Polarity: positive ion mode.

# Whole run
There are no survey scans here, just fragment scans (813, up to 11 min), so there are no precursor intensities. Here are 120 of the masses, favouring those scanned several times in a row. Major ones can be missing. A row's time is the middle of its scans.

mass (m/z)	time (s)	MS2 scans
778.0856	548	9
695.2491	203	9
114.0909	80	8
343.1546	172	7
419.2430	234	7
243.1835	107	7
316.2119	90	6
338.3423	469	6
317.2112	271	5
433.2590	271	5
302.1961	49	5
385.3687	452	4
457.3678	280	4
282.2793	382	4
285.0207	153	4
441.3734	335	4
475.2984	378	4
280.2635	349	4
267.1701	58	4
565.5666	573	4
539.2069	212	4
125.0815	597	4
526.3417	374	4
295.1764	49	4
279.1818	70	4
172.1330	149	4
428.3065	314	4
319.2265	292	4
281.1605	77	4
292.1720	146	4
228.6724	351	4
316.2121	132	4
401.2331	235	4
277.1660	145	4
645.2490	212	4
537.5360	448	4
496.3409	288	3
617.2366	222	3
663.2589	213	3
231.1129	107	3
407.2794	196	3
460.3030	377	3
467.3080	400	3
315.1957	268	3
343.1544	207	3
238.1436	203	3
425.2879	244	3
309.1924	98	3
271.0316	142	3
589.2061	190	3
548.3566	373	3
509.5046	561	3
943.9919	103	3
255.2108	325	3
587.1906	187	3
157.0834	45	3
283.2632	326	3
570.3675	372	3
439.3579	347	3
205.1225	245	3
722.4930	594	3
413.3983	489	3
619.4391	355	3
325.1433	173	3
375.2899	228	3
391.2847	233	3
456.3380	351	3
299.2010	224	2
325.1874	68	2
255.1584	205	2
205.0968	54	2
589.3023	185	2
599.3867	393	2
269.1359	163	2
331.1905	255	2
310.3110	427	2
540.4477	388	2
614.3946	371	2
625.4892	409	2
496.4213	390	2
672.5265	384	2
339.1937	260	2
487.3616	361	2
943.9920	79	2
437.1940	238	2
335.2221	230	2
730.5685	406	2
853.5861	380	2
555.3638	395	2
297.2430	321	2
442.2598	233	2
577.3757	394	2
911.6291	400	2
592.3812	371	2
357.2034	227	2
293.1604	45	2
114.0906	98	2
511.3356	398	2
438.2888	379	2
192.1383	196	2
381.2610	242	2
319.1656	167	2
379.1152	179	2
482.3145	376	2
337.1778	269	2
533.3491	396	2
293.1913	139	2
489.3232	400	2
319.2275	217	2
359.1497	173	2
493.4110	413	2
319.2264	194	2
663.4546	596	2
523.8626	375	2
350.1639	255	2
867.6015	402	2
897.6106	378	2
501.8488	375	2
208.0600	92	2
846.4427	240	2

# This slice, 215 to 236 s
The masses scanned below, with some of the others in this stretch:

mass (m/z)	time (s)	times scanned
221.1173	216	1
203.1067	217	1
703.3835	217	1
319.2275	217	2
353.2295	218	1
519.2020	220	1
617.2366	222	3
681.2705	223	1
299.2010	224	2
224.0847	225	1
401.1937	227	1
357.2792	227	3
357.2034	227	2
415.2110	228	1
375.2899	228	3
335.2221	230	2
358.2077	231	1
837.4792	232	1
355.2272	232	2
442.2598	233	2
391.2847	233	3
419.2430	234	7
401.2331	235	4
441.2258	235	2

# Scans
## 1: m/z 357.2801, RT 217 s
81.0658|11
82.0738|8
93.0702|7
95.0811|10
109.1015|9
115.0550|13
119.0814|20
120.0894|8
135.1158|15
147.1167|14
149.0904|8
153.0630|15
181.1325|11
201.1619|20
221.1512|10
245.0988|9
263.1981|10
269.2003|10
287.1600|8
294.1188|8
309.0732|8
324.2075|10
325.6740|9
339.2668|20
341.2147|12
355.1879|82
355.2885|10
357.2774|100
Ion formula C24H37O2+; adduct and structure open. A better scan would help confirm this.

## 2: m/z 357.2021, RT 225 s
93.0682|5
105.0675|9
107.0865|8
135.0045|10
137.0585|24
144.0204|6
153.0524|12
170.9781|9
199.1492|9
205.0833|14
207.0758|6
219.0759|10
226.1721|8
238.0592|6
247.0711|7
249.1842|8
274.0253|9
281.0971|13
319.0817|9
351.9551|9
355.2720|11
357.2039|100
Ion formula probably C20H30NaO4+. A better scan would help confirm this.

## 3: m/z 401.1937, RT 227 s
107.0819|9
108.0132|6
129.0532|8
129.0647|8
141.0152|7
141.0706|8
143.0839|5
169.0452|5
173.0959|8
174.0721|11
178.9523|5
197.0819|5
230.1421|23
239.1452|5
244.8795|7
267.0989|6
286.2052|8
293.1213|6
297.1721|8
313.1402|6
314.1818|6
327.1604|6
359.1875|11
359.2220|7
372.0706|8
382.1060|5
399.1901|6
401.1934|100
Ion formula probably C21H30NaO6+.

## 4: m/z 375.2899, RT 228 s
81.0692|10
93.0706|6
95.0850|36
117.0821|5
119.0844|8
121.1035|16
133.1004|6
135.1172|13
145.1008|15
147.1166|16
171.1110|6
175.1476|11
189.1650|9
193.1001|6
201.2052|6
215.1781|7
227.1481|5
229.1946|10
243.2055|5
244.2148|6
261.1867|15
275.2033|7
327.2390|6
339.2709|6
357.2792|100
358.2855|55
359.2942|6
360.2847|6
Ion formula C24H39O3+; adduct and structure open.
Peaks:
  358.2855 C24H38O2+•
  357.2792 C24H37O2+ loss of H2O
  229.1946 C17H25+
  175.1476 C13H19+
  147.1166 C11H15+
  145.1008 C11H13+
  135.1172 C10H15+
  133.1004 C10H13+
  95.0850 C7H11+
  93.0706 C7H9+
  81.0692 C6H9+

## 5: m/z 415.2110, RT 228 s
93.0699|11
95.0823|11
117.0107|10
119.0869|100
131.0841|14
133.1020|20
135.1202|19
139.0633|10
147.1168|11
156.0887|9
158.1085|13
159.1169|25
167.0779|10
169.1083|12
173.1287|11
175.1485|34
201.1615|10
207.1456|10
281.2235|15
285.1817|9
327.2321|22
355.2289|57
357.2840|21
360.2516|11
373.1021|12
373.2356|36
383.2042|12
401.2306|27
Ion formula probably C24H31O6+.

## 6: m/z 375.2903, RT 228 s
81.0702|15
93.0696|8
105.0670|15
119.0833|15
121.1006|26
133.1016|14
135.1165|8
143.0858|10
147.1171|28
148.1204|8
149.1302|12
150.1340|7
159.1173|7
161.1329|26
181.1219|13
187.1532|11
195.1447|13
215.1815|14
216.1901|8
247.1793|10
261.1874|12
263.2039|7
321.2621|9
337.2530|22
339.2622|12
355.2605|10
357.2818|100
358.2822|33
Ion formula C24H39O3+; adduct and structure open.

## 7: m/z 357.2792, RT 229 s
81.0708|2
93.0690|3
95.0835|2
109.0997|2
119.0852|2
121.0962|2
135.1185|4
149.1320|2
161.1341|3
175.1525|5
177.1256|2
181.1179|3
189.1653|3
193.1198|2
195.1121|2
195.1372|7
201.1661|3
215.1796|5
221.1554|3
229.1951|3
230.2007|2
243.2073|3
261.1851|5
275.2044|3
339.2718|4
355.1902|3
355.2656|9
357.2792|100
Ion formula C24H37O2+; adduct and structure open.

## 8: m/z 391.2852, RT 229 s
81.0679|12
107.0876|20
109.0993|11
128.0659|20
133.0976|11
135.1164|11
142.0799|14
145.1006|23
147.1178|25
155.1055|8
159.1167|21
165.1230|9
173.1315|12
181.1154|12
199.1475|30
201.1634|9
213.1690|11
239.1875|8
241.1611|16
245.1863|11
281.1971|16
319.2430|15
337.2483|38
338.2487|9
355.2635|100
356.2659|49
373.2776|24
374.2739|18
Ion formula C24H39O4+; adduct and structure open.

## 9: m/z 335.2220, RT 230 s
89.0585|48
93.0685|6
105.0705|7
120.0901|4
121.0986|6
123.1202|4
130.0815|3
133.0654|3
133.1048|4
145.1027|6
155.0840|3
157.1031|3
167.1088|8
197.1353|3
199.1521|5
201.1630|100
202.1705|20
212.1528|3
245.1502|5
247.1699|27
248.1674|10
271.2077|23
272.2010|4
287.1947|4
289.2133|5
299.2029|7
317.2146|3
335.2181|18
Ion formula C20H31O4+; adduct and structure open. A better scan would help confirm this.
Peaks:
  335.2181 C20H31O4+ (precursor)
  247.1699 C16H23O2+ loss of C4H8O2
  201.1630 C15H21+
  105.0705 C8H9+

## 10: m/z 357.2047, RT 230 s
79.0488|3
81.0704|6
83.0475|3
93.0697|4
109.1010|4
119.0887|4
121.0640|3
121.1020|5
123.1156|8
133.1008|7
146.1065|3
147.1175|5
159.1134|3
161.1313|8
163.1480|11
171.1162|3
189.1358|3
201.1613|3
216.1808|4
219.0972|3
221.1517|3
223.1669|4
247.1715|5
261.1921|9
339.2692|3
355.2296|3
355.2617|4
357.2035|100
Ion formula probably C20H30NaO4+. A better scan would help confirm this.

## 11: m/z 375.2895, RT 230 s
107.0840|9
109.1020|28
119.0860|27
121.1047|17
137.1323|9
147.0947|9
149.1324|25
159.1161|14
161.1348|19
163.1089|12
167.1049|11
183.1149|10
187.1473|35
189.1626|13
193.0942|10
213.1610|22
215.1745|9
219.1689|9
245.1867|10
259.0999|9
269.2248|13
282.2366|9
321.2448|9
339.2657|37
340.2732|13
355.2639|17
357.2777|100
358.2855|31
Ion formula C24H39O3+; adduct and structure open. Class: Steroids and steroid derivatives.
Peaks:
  358.2855 C24H38O2+•
  357.2777 C24H37O2+ loss of H2O
  187.1473 C14H19+
  159.1161 C12H15+
  149.1324 C11H17+
  137.1323 C10H17+
  119.0860 C9H11+
  109.1020 C8H13+

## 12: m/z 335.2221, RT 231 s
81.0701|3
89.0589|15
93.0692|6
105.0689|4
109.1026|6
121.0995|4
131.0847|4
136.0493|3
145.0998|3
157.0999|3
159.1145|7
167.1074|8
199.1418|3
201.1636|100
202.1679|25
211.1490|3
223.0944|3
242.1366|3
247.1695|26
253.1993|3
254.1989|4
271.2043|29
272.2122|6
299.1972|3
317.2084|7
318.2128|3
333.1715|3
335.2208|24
Ion C20H31O4+, likely [M+H]+ of C20H30O4; structure open.
Structure candidates for C20H30O4 [M+H]+, most likely first:
  CC(C)C1(O)C=C2C(=O)CC3C(C)(C(=O)O)CCCC3(C)C2CC1 8%
  CC1(C(=O)O)CCCC2(C)C3CC4OC(C)(C)C4(O)C=C3CCC12 4%
  none of these 88%
Peaks:
  335.2208 C20H31O4+ (precursor)
  247.1695 C16H23O2+ loss of C4H8O2
  201.1636 C15H21+
  167.1074 C10H15O2+
  131.0847 C10H11+
  105.0689 C8H9+
  93.0692 C7H9+

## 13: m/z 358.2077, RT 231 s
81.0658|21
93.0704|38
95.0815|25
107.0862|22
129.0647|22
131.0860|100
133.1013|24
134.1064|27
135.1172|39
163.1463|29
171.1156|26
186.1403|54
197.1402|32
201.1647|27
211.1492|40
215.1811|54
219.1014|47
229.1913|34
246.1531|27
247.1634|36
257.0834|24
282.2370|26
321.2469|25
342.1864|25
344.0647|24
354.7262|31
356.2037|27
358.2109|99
Low-mass fragments fit 135.1172 C10H15+, 133.1013 C10H13+, 131.0860 C10H11+, 93.0704 C7H9+.

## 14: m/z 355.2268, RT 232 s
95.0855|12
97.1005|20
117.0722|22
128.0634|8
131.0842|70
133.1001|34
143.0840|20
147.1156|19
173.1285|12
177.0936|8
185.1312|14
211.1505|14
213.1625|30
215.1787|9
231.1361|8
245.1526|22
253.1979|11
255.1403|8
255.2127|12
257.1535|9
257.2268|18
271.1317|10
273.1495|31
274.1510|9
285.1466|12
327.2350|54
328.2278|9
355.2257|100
Ion formula probably C23H31O3+.

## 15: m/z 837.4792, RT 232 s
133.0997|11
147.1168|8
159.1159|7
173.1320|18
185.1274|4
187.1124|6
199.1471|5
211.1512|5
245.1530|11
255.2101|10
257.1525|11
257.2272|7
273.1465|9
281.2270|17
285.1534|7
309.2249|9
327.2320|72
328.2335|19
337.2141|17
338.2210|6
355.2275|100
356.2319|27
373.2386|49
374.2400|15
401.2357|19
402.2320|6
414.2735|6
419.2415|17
Ion C48H69O12+, likely [2M+H]+ of C24H34O6; structure open. Another ion of the same compound would help confirm this.
Peaks:
  419.2415 C24H35O6+
  373.2386 C23H33O4+
  355.2275 C23H31O3+
  327.2320 C22H31O2+
  285.1534 C11H25O8+
  281.2270 C21H29+
  257.2272 C19H29+
  257.1525 C17H21O2+
  255.2101 C19H27+
  245.1530 C16H21O2+
  199.1471 C15H19+
  187.1124 C13H15O+
  173.1320 C13H17+
  159.1159 C12H15+
  147.1168 C11H15+

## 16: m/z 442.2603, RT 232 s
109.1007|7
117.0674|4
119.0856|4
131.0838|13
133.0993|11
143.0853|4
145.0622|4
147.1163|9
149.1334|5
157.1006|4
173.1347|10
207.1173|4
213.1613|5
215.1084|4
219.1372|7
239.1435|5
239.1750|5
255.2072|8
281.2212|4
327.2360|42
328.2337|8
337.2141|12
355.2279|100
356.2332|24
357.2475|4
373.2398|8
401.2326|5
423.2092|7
Low-mass fragments fit 147.1163 C11H15+, 109.1007 C8H13+.

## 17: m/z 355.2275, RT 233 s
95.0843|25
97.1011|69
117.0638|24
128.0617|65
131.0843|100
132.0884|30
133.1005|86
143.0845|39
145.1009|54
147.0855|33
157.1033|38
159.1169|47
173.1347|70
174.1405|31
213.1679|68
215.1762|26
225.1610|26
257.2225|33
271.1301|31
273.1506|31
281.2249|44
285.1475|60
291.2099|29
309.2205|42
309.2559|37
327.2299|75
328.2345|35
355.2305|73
Low-mass fragments fit 159.1169 C12H15+, 145.1009 C11H13+, 133.1005 C10H13+, 97.1011 C7H13+.

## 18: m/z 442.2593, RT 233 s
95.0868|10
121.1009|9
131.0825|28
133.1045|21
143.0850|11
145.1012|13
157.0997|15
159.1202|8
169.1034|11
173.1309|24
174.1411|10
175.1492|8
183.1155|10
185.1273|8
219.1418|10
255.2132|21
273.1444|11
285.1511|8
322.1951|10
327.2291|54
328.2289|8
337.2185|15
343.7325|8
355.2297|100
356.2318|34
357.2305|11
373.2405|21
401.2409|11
Ion formula probably C26H36NO5+.

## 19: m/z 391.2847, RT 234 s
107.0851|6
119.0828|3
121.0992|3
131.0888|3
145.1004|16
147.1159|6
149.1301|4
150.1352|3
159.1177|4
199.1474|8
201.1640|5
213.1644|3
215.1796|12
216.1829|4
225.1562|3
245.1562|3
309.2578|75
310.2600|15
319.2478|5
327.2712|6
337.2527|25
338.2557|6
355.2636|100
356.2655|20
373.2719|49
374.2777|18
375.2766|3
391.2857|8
[M+H]+, C24H38O4, CC(CCC(=O)O)C1CCC2C3CCC4CC(O)CCC4(C)C3CC(=O)C12C, 12-Ketolithocholic acid [level 2].
Peaks:
  391.2857 C24H39O4+ (precursor)
  355.2636 C24H35O2+ loss of 2 H2O
  337.2527 C24H33O+ loss of 3 H2O
  309.2578 C23H33+
  215.1796 C16H23+
  213.1644 C16H21+
  201.1640 C15H21+
  199.1474 C15H19+
  145.1004 C11H13+

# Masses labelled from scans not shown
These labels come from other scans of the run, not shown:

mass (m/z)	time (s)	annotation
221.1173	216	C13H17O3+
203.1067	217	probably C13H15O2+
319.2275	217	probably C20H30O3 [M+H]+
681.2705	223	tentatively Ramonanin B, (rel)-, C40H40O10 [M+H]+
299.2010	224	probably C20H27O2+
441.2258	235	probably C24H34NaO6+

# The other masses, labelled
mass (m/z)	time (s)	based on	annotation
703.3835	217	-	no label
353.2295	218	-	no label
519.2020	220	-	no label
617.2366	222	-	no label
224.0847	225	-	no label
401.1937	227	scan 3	tentatively C21H30NaO6+
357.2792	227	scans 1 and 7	probably C24H37O2+
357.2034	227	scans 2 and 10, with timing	probably [M+Na]+ of the molecule that gives 335.2221 (C20H30O4)
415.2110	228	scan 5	tentatively C24H31O6+
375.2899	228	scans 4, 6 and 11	C24H39O3+
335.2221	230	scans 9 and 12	probably C20H30O4 [M+H]+
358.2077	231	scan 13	no label
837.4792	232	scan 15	probably C24H34O6 [2M+H]+
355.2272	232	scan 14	tentatively C23H31O3+
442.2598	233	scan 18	tentatively C26H36NO5+
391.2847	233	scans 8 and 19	putatively 12-Ketolithocholic acid, C24H38O4 [M+H]+
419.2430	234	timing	probably [M+H]+ of the molecule that gives 837.4792 (C24H34O6)
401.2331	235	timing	probably [M+H-H2O]+ of the molecule that gives 837.4792 (C24H34O6)

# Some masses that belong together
- At 230 s, 2 masses probably come from one molecule, C20H30O4: 335.2221 [M+H]+ and 357.2034 [M+Na]+.
- At 232 s, 3 masses probably come from one molecule, C24H34O6: 837.4792 [2M+H]+, 419.2430 [M+H]+ and 401.2331 [M+H-H2O]+.